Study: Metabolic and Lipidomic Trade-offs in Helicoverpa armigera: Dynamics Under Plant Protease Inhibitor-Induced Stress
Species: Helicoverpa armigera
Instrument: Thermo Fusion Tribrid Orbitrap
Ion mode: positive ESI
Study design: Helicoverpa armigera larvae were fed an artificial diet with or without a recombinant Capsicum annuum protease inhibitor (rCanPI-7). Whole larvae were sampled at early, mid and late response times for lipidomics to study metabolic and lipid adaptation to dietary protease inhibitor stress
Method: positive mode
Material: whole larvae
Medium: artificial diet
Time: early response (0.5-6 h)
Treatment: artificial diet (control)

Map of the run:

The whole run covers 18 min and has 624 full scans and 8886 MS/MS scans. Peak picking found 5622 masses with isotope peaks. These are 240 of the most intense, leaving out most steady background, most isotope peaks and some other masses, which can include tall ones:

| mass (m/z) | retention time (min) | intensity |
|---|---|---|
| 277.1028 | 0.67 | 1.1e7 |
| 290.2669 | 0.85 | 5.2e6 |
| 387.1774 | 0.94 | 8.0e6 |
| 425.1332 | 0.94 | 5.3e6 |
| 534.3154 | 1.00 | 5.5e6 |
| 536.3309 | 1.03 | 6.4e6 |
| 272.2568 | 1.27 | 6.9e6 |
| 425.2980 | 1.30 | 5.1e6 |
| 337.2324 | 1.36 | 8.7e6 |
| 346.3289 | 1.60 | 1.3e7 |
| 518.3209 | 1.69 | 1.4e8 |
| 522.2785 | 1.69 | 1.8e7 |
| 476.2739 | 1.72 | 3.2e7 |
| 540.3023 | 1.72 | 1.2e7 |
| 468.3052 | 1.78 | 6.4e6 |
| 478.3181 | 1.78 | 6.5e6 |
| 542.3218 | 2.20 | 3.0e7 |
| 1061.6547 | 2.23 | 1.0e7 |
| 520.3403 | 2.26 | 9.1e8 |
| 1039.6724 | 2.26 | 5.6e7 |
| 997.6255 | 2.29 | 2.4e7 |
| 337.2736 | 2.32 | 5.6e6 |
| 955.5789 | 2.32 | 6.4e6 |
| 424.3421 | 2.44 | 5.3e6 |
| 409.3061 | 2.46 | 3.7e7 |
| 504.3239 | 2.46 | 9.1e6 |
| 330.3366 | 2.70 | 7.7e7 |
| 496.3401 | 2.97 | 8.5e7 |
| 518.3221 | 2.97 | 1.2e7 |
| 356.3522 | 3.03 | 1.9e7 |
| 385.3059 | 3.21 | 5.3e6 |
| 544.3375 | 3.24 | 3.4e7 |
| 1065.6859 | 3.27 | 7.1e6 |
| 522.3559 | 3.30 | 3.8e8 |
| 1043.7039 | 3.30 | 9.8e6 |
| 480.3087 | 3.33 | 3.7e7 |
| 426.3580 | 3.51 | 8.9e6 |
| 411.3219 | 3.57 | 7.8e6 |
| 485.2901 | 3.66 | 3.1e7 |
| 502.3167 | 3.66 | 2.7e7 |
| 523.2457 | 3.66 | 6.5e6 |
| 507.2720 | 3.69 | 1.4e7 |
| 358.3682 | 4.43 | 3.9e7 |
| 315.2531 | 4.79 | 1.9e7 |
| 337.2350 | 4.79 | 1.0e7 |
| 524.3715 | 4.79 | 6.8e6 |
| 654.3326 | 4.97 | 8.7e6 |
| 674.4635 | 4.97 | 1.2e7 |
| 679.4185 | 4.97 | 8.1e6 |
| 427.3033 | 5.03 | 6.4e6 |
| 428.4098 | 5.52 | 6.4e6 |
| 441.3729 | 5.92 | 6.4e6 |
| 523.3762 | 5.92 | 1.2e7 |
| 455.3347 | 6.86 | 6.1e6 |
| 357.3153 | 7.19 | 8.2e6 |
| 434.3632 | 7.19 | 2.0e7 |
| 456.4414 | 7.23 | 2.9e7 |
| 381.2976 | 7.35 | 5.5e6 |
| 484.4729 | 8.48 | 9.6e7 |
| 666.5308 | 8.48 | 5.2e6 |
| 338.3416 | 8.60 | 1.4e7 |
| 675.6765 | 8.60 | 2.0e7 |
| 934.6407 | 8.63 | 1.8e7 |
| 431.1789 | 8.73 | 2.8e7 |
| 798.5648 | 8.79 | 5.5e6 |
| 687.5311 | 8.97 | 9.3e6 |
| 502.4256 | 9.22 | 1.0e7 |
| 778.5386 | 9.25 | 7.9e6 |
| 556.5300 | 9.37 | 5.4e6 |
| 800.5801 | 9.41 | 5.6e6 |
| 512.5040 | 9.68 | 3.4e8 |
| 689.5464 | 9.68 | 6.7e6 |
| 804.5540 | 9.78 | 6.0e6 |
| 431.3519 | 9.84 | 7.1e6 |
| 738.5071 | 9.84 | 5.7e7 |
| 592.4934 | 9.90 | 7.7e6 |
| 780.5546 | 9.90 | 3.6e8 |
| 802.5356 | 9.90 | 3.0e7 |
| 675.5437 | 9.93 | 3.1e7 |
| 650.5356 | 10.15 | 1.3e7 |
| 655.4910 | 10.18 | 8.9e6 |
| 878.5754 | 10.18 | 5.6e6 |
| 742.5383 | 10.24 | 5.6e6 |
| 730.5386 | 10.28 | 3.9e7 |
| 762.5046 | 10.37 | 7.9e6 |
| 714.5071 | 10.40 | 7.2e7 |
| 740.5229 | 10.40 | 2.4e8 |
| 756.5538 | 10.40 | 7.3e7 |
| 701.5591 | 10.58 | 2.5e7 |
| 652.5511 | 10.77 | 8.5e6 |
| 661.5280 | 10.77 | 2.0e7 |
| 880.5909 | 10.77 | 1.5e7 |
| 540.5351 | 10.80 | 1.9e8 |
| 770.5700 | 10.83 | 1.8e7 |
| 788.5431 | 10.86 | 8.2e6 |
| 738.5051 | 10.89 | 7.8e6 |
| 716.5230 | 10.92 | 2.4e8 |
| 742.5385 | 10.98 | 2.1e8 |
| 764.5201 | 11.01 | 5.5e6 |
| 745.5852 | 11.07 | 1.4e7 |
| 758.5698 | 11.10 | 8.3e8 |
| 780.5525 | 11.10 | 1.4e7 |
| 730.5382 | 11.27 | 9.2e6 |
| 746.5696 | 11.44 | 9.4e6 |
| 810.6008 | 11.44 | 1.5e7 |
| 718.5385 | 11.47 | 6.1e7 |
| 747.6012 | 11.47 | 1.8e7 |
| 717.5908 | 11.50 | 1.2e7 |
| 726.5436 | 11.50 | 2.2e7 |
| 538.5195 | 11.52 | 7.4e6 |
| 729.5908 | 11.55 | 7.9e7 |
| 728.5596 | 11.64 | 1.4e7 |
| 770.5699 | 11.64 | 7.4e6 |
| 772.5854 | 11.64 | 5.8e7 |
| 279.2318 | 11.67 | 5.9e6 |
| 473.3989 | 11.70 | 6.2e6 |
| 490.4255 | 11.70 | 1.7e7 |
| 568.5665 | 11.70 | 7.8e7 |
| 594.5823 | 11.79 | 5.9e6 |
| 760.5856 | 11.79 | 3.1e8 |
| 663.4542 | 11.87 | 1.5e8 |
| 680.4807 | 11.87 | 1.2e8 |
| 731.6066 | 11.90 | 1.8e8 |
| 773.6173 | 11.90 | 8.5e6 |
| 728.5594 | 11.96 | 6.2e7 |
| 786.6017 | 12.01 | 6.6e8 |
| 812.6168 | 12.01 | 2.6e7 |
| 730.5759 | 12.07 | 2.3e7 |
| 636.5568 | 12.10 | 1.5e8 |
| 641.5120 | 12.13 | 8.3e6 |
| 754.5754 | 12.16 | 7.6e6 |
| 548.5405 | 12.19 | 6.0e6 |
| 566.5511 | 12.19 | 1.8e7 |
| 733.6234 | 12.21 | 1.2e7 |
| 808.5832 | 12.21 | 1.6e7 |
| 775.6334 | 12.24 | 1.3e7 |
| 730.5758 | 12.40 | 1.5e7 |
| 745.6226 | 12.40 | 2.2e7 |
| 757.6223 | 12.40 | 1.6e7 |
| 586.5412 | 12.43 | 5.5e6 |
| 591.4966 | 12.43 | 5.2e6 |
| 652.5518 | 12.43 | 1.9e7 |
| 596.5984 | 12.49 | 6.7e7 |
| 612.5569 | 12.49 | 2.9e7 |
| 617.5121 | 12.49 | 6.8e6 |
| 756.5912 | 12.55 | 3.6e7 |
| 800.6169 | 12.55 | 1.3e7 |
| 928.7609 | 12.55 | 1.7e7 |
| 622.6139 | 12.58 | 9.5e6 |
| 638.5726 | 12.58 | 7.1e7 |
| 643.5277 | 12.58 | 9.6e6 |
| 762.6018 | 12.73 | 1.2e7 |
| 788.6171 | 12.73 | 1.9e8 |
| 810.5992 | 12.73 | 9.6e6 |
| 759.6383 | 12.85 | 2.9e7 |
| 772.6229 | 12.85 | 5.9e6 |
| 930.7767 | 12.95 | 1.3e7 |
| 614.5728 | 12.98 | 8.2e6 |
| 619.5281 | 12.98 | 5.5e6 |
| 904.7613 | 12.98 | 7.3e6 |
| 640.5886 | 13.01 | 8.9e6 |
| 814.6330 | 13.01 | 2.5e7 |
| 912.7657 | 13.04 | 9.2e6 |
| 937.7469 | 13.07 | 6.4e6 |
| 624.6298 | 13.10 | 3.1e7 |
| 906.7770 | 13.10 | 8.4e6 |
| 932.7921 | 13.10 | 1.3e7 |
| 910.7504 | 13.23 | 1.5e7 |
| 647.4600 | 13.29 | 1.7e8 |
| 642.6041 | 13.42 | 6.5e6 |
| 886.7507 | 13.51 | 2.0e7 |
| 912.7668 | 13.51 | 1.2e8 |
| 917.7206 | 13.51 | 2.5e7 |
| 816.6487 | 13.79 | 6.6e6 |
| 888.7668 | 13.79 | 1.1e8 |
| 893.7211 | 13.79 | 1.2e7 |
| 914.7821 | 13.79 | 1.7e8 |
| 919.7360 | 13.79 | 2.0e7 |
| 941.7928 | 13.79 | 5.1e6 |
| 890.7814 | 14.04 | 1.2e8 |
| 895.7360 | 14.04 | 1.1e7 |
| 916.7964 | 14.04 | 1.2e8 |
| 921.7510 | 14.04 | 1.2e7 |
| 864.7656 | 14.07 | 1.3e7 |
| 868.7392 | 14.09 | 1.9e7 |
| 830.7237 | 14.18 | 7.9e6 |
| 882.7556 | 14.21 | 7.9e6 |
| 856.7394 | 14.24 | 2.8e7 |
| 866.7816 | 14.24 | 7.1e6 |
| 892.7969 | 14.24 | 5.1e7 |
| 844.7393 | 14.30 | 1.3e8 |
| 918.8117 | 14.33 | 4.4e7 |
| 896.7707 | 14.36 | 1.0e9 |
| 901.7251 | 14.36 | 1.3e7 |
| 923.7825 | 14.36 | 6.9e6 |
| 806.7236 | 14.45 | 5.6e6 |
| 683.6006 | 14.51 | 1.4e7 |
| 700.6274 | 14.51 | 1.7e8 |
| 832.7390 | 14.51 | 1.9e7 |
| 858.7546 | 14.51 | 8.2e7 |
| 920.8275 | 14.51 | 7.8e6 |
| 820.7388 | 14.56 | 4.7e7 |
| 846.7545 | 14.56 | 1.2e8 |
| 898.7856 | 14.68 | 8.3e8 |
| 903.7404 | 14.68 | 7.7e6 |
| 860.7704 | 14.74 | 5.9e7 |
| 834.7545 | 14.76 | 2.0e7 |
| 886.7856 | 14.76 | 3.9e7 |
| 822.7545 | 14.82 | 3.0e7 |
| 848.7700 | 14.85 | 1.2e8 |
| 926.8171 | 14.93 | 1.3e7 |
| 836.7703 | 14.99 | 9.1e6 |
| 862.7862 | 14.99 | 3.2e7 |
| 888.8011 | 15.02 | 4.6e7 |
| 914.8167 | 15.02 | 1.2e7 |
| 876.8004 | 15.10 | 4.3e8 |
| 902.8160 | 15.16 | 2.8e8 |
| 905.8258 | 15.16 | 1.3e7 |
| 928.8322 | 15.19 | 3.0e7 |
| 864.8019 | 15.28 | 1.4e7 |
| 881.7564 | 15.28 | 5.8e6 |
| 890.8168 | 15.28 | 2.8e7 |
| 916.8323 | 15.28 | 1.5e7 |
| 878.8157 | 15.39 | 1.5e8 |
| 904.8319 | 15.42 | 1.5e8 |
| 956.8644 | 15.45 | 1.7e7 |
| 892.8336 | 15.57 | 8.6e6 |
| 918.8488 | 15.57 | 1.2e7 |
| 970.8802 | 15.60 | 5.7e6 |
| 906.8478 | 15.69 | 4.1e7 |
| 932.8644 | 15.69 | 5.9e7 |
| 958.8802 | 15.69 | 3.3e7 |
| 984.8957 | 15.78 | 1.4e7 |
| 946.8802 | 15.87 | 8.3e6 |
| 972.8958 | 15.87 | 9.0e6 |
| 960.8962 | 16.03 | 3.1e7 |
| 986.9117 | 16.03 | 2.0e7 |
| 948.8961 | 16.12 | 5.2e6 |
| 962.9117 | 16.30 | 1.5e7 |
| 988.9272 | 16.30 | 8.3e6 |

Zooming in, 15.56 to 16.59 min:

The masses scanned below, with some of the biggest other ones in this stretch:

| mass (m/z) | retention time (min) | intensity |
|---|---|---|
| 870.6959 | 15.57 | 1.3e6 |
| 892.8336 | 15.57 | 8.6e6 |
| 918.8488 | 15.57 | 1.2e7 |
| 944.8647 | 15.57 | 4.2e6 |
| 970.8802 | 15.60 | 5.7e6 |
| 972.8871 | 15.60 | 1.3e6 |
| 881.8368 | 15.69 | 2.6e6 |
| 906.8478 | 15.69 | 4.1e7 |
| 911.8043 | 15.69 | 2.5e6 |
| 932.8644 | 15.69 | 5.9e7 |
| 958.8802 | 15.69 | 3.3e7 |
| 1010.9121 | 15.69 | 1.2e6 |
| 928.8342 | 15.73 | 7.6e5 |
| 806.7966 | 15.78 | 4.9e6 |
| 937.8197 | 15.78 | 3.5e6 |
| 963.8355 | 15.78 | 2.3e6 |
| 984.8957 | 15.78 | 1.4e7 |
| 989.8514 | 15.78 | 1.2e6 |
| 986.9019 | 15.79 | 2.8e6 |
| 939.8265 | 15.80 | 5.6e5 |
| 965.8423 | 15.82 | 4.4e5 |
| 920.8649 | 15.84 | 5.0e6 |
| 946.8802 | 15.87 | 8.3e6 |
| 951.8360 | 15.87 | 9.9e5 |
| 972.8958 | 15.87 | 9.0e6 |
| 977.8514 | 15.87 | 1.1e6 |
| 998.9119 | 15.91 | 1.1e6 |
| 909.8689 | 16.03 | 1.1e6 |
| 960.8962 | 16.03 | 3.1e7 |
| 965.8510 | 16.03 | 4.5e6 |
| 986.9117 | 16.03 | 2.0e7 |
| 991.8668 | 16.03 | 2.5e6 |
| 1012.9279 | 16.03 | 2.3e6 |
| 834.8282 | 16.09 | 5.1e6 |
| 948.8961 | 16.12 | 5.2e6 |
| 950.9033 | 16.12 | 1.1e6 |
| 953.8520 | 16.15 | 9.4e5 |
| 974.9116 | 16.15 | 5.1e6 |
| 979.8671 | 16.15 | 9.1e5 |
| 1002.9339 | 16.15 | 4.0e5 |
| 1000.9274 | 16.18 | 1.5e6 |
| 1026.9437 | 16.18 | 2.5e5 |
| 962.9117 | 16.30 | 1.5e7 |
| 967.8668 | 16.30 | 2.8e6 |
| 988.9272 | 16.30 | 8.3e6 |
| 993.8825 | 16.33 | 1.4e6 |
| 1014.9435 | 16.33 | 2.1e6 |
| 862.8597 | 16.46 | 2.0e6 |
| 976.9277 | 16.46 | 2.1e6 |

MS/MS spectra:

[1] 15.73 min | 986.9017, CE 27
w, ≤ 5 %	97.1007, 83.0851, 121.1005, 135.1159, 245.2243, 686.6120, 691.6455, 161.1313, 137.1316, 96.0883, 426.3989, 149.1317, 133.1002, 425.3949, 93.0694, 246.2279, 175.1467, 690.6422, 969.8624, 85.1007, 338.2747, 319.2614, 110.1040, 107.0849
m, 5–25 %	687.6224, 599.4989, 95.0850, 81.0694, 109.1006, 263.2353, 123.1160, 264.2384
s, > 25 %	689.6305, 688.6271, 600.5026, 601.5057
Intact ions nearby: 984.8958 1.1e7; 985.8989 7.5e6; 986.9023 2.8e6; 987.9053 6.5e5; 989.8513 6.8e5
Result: Composition C63H118NO6+; not identified further. The selected precursor is its M+2 isotope peak.

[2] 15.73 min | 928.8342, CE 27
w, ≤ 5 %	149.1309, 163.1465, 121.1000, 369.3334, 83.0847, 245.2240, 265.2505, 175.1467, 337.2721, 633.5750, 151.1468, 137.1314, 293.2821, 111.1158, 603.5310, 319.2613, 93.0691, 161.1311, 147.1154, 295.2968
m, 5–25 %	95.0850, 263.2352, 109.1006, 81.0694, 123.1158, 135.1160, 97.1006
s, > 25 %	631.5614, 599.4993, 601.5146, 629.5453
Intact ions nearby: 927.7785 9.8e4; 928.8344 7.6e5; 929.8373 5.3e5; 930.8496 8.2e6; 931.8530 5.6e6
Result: Tentative composition C59H110NO6+.
Fragment ions: 631.5614 C41H75O4+; 629.5453 C41H73O4+; 601.5146 C39H69O4+; 599.4993 C39H67O4+; 263.2352 C18H31O+; 149.1309 C11H17+; 135.1160 C10H15+; 123.1158 C9H15+; 109.1006 C8H13+; 97.1006 C7H13+; 95.0850 C7H11+; 81.0694 C6H9+

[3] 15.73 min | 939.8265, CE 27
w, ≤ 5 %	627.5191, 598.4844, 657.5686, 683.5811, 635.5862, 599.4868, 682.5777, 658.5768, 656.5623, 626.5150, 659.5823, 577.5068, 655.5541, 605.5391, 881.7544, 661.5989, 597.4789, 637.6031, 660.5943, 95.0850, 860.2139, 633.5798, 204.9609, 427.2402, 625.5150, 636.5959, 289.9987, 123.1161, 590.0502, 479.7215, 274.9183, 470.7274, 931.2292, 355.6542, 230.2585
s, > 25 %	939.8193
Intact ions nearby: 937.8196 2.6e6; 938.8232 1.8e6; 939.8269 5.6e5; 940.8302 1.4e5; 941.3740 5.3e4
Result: Tentative composition C59H110NaO6+. The selected precursor is its M+2 isotope peak.

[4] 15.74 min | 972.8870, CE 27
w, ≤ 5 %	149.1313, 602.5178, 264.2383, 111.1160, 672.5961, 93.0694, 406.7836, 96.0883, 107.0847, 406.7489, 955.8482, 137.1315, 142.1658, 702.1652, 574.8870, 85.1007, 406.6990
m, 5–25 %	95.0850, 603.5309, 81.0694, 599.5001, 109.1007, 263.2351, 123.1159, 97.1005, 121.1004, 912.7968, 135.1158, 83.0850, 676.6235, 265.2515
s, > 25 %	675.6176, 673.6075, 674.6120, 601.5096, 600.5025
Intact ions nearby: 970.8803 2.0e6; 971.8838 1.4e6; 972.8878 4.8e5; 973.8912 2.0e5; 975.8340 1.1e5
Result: Composition C62H116NO6+; not identified further. The selected precursor is its M+2 isotope peak.

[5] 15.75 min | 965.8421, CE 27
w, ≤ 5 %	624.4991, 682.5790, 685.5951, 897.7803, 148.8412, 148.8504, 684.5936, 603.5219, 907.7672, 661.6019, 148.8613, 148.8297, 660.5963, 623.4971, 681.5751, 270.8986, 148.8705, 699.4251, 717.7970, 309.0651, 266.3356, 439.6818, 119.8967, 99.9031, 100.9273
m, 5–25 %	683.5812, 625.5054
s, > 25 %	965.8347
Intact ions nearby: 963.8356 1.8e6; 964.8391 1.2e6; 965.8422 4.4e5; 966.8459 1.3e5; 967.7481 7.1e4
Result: Composition C61H112NaO6+; not identified further. The selected precursor is its M+2 isotope peak.

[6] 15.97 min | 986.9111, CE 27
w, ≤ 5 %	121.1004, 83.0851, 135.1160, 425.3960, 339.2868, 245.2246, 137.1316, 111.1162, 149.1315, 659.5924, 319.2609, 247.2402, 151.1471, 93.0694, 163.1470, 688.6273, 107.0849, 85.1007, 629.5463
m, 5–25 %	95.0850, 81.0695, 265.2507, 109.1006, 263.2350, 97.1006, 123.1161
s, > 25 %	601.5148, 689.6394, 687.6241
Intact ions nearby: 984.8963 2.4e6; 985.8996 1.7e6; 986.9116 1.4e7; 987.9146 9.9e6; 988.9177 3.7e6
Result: triacylglycerol; TG 60:3; C63H116O6; [M+NH4]+. Sum composition; the individual chains are not resolved.
Fragment ions: 689.6394 C45H85O4+; 687.6241 C45H83O4+; 601.5148 C39H69O4+; 425.3960 C27H53O3+; 265.2507 C18H33O+; 263.2350 C18H31O+; 135.1160 C10H15+; 123.1161 C9H15+; 121.1004 C9H13+; 109.1006 C8H13+; 97.1006 C7H13+; 95.0850 C7H11+; 83.0851 C6H11+; 81.0695 C6H9+

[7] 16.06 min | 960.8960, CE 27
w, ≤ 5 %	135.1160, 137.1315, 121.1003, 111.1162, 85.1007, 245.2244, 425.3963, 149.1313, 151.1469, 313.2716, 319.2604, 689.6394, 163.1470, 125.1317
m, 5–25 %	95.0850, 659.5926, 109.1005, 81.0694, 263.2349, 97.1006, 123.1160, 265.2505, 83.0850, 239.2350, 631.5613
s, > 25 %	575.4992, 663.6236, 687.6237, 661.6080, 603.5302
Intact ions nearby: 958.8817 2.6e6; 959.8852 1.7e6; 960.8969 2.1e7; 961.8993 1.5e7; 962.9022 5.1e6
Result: [M+NH4]+ of TG 58:2, C61H114O6 (rule-based lipid annotation).
Fragment ions: 687.6237 C45H83O4+; 663.6236 C43H83O4+; 661.6080 C43H81O4+; 659.5926 C43H79O4+; 631.5613 C41H75O4+; 603.5302 C39H71O4+; 575.4992 C37H67O4+; 265.2505 C18H33O+; 263.2349 C18H31O+; 239.2350 C16H31O+; 137.1315 C10H17+; 135.1160 C10H15+; 123.1160 C9H15+; 121.1003 C9H13+; 111.1162 C8H15+; 109.1005 C8H13+; 97.1006 C7H13+; 95.0850 C7H11+; 83.0850 C6H11+; 81.0694 C6H9+

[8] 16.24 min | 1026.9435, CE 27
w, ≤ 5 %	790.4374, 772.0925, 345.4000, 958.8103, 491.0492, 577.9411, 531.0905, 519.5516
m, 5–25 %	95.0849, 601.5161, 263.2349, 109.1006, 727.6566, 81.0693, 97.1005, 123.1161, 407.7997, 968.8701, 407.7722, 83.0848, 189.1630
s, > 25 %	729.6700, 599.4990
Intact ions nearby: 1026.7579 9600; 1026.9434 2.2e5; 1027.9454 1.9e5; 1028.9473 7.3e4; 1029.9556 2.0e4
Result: Tentative composition C66H124NO6+.
Fragment ions: 729.6700 C48H89O4+; 727.6566 C48H87O4+; 601.5161 C39H69O4+; 599.4990 C39H67O4+; 263.2349 C18H31O+; 189.1630 C14H21+; 123.1161 C9H15+; 109.1006 C8H13+; 97.1005 C7H13+; 95.0849 C7H11+; 83.0848 C6H11+; 81.0693 C6H9+

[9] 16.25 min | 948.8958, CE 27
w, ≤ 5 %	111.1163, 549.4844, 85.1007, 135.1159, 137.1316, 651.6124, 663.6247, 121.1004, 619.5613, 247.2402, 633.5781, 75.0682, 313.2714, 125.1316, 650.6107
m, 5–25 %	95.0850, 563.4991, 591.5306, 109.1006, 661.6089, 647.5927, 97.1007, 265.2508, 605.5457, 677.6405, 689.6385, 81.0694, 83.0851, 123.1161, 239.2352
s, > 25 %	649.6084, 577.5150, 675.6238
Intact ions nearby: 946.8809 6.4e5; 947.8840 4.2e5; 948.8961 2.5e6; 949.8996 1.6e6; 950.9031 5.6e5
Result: Lipid: TG 57:1 (C60H114O6, [M+NH4]+).
Fragment ions: 689.6385 C45H85O4+; 677.6405 C44H85O4+; 675.6238 C44H83O4+; 661.6089 C43H81O4+; 649.6084 C42H81O4+; 647.5927 C42H79O4+; 605.5457 C39H73O4+; 591.5306 C38H71O4+; 577.5150 C37H69O4+; 563.4991 C36H67O4+; 549.4844 C35H65O4+; 265.2508 C18H33O+; 239.2352 C16H31O+; 123.1161 C9H15+; 111.1163 C8H15+; 109.1006 C8H13+; 97.1007 C7H13+; 95.0850 C7H11+; 83.0851 C6H11+; 81.0694 C6H9+

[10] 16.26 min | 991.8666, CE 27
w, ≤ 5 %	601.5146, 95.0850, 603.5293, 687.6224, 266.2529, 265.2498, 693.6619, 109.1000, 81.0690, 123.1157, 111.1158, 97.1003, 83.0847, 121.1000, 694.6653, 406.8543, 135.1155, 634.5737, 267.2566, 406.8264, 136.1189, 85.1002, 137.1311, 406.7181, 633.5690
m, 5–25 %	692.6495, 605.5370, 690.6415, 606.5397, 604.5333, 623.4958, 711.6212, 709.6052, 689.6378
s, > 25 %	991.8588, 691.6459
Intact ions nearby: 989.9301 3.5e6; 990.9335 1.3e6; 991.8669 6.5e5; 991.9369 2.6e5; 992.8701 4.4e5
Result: This mass peaks at the same time as that of scan 6, and the two masses fit one molecule, C63H116O6, as [M+NH4]+ there and [M+Na]+ here. So this ion is probably C63H116NaO6+.

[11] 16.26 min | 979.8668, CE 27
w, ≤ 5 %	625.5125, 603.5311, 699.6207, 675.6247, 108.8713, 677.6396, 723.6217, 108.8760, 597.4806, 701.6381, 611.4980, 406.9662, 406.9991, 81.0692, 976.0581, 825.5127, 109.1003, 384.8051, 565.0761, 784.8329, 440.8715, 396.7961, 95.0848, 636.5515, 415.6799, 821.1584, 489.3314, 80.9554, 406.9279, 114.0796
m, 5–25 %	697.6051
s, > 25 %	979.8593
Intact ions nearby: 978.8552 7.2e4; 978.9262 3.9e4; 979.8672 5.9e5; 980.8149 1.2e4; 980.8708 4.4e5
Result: Likely formula C62H116O6 ([M+Na]+, ion C62H116NaO6+). Confidence 0.82.
Fragment ions: 979.8593 precursor; 723.6217 C46H84NaO4+; 699.6207 C44H84NaO4+; 697.6051 C44H82NaO4+; 625.5125 C39H70NaO4+; 611.4980 C38H68NaO4+; 597.4806 C37H66NaO4+; 109.1003 C8H13+; 95.0848 C7H11+; 81.0692 C6H9+

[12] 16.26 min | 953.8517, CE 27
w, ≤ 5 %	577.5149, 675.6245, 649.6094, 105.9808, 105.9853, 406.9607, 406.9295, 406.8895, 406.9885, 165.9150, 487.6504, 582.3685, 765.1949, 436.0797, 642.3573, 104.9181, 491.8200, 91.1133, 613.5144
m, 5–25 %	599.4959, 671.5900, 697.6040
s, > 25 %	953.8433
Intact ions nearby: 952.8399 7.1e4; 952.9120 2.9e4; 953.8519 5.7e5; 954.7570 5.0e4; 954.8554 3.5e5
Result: Comes out with scan 9, and together they fit one molecule, C60H114O6, as [M+NH4]+ there and [M+Na]+ here. From this scan alone: Tentative composition C62H113O6+. This scan alone may not settle the call.

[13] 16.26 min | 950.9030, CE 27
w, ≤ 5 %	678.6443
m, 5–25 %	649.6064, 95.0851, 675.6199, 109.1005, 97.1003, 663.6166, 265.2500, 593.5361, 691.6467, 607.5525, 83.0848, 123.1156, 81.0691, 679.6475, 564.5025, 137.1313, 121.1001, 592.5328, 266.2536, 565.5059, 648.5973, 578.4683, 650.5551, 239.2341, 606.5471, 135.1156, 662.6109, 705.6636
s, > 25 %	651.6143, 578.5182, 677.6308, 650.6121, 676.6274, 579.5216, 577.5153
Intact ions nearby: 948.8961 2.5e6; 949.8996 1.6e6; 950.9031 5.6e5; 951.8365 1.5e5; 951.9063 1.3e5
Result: Composition C60H118NO6+; not identified further. The selected precursor is its M+2 isotope peak.

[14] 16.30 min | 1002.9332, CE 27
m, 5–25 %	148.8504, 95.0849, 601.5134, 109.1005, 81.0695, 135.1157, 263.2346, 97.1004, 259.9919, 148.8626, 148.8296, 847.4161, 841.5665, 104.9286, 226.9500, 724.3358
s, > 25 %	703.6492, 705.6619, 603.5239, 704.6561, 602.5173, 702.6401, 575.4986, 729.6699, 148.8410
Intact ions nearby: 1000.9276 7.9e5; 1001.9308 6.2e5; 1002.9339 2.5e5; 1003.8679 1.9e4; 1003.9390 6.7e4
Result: Composition C64H122NO6+; not identified further. The selected precursor is its M+2 isotope peak.

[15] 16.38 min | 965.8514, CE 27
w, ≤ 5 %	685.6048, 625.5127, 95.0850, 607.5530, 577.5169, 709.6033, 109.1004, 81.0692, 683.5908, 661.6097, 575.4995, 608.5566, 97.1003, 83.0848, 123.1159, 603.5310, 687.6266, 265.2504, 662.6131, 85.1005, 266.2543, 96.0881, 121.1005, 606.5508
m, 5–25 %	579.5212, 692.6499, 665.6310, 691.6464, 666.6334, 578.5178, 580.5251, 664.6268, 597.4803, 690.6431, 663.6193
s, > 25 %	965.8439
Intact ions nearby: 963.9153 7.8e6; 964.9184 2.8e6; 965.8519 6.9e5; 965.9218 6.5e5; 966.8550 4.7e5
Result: This mass peaks at the same time as that of scan 7, and the two masses fit one molecule, C61H114O6, as [M+NH4]+ there and [M+Na]+ here. The ion is then C61H114NaO6+.

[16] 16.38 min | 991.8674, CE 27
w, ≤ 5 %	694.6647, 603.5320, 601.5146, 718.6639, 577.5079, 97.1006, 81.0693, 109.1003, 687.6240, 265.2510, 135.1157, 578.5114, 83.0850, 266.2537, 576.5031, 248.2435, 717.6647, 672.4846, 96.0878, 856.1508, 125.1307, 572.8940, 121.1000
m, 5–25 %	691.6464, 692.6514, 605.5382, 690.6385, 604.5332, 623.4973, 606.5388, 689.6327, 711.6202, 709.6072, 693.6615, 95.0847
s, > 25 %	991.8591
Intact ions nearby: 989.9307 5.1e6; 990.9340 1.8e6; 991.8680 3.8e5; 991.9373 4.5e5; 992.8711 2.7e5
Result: This mass peaks at the same time as that of scan 6, and together they fit one molecule, C63H116O6, as [M+NH4]+ there and [M+Na]+ here. So this ion is probably C63H116NaO6+.

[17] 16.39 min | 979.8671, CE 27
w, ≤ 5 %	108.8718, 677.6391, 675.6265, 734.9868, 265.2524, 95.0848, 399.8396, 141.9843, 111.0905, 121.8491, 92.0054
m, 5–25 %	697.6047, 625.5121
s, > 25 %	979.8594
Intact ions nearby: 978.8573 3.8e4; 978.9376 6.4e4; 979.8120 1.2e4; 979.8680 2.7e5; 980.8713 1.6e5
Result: Likely formula C62H116O6 ([M+Na]+, ion C62H116NaO6+). This scan alone may not settle the call. Confidence 0.79.
Fragment ions: 979.8594 precursor; 697.6047 C44H82NaO4+; 675.6265 C44H83O4+; 625.5121 C39H70NaO4+; 95.0848 C7H11+

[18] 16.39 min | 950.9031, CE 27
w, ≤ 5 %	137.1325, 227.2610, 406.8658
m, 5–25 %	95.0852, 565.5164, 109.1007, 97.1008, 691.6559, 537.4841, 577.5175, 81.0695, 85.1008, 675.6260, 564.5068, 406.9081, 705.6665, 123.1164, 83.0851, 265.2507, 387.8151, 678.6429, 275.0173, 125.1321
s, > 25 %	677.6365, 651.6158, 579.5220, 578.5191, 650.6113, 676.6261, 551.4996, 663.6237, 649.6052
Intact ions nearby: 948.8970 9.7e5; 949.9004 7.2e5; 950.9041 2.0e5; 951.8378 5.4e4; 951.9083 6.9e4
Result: Composition C60H118NO6+; not identified further. The selected precursor is its M+2 isotope peak.

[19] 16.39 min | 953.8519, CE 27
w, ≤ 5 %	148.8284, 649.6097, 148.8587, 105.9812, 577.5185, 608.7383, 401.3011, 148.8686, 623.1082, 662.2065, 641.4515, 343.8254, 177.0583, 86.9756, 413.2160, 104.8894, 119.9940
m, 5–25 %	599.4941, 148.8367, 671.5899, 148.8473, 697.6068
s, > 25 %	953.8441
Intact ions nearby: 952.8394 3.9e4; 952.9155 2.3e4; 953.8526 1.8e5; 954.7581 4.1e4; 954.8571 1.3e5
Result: Elutes with scan 9, and together they fit one molecule, C60H114O6, as [M+NH4]+ there and [M+Na]+ here. So this ion is probably C60H114NaO6+.

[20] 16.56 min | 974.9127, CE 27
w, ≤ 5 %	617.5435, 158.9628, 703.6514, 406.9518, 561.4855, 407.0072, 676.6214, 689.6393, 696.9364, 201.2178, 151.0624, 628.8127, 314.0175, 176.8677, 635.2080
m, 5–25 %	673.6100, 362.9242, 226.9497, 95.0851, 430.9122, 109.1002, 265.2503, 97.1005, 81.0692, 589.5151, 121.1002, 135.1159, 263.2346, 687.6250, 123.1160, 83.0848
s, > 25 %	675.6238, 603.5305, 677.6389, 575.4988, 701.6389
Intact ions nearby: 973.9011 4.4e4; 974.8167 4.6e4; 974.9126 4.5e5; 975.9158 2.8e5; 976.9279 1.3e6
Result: This mass peaks at the same time as that of scan 11, and the two masses fit one molecule, C62H116O6, as [M+Na]+ there and [M+NH4]+ here. Lipid: TG 59:2 (C62H116O6, [M+NH4]+).
Fragment ions: 701.6389 C46H85O4+; 687.6250 C45H83O4+; 677.6389 C44H85O4+; 675.6238 C44H83O4+; 673.6100 C44H81O4+; 603.5305 C39H71O4+; 589.5151 C38H69O4+; 575.4988 C37H67O4+; 265.2503 C18H33O+; 263.2346 C18H31O+; 135.1159 C10H15+; 123.1160 C9H15+; 121.1002 C9H13+; 109.1002 C8H13+; 97.1005 C7H13+; 95.0851 C7H11+; 83.0848 C6H11+; 81.0692 C6H9+

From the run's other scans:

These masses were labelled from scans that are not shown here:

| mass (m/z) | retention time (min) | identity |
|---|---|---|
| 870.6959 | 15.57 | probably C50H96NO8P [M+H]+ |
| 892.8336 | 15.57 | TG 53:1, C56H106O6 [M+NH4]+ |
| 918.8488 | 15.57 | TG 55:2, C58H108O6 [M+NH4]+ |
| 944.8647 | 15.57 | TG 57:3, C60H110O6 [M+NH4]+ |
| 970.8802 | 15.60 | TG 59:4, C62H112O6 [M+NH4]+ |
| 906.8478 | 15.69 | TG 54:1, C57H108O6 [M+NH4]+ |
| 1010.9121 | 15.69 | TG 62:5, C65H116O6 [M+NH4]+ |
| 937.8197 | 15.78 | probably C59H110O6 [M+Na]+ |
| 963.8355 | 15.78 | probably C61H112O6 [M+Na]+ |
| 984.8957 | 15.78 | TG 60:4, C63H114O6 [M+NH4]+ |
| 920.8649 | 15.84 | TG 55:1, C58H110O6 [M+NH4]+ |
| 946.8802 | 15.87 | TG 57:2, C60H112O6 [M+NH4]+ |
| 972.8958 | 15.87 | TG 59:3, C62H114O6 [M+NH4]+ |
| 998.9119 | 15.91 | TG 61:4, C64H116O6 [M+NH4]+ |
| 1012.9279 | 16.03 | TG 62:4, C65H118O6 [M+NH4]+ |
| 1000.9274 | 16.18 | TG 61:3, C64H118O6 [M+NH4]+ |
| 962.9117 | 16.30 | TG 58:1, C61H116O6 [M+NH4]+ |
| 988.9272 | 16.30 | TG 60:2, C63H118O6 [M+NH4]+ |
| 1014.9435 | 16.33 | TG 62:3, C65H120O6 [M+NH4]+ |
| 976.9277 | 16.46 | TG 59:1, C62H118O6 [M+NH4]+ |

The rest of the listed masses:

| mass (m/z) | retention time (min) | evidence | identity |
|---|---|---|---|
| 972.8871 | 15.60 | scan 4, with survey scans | probably an isotope peak of 970.8802 |
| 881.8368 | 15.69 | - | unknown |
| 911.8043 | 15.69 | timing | probably [M+Na]+ of the molecule that gives 906.8478 (TG 54:1) |
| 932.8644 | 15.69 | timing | probably [M+NH4]+ of the molecule that gives 937.8197 (C59H110O6) |
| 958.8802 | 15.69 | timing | probably [M+NH4]+ of the molecule that gives 963.8355 (C61H112O6) |
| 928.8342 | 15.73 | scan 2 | tentatively C59H110NO6+ |
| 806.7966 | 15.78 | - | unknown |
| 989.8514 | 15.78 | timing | probably [M+Na]+ of the molecule that gives 984.8957 (TG 60:4) |
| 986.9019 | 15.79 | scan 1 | perhaps an isotope peak of C63H118NO6+ |
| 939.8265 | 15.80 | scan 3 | perhaps an isotope peak of C59H110NaO6+ |
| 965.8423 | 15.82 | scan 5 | perhaps an isotope peak of C61H112NaO6+ |
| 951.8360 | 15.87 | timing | probably [M+Na]+ of the molecule that gives 946.8802 (TG 57:2) |
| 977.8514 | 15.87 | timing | probably [M+Na]+ of the molecule that gives 972.8958 (TG 59:3) |
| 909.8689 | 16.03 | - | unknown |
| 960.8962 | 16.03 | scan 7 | TG 58:2, C61H114O6 [M+NH4]+ |
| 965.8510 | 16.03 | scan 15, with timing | probably [M+Na]+ of the molecule that gives 960.8962 (TG 58:2) |
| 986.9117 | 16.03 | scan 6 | TG 60:3, C63H116O6 [M+NH4]+ |
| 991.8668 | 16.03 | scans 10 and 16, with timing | probably [M+Na]+ of the molecule that gives 986.9117 (TG 60:3) |
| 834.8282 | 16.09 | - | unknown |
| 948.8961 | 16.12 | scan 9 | TG 57:1, C60H114O6 [M+NH4]+ |
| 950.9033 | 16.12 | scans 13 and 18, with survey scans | probably an isotope peak of 948.8961 |
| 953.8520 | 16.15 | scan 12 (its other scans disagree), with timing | tentatively C62H113O6+, though it may just be [M+Na]+ of the molecule that gives 948.8961 (TG 57:1) |
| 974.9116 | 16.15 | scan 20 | TG 59:2, C62H116O6 [M+NH4]+ |
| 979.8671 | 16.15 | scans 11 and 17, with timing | probably [M+Na]+ of the molecule that gives 974.9116 (TG 59:2) |
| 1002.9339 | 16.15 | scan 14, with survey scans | probably an isotope peak of 1000.9274 |
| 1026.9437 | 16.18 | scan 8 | tentatively C66H124NO6+ |
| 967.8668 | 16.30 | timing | probably [M+Na]+ of the molecule that gives 962.9117 (TG 58:1) |
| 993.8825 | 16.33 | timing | probably [M+Na]+ of the molecule that gives 988.9272 (TG 60:2) |
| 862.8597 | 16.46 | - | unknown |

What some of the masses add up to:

- At 15.69 min, 2 masses probably come from one molecule, TG 54:1 (C57H108O6): 906.8478 [M+NH4]+ and 911.8043 [M+Na]+.
- At 15.78 min, 2 masses probably come from one molecule, TG 60:4 (C63H114O6): 984.8957 [M+NH4]+ and 989.8514 [M+Na]+.
- At 15.78 min, 2 masses probably come from one molecule, C59H110O6: 937.8197 [M+Na]+ and 932.8644 [M+NH4]+.
- At 15.78 min, 2 masses probably come from one molecule, C61H112O6: 963.8355 [M+Na]+ and 958.8802 [M+NH4]+.
- At 15.87 min, 2 masses probably come from one molecule, TG 59:3 (C62H114O6): 972.8958 [M+NH4]+ and 977.8514 [M+Na]+.
- At 15.87 min, 2 masses probably come from one molecule, TG 57:2 (C60H112O6): 946.8802 [M+NH4]+ and 951.8360 [M+Na]+.
- At 16.03 min, 2 masses probably come from one molecule, TG 58:2 (C61H114O6): 960.8962 [M+NH4]+ and 965.8510 [M+Na]+.
- At 16.03 min, 2 masses probably come from one molecule, TG 60:3 (C63H116O6): 986.9117 [M+NH4]+ and 991.8668 [M+Na]+.
- At 16.15 min, 2 masses probably come from one molecule, TG 59:2 (C62H116O6): 974.9116 [M+NH4]+ and 979.8671 [M+Na]+.
- At 16.30 min, 2 masses probably come from one molecule, TG 58:1 (C61H116O6): 962.9117 [M+NH4]+ and 967.8668 [M+Na]+.
- At 16.30 min, 2 masses probably come from one molecule, TG 60:2 (C63H118O6): 988.9272 [M+NH4]+ and 993.8825 [M+Na]+.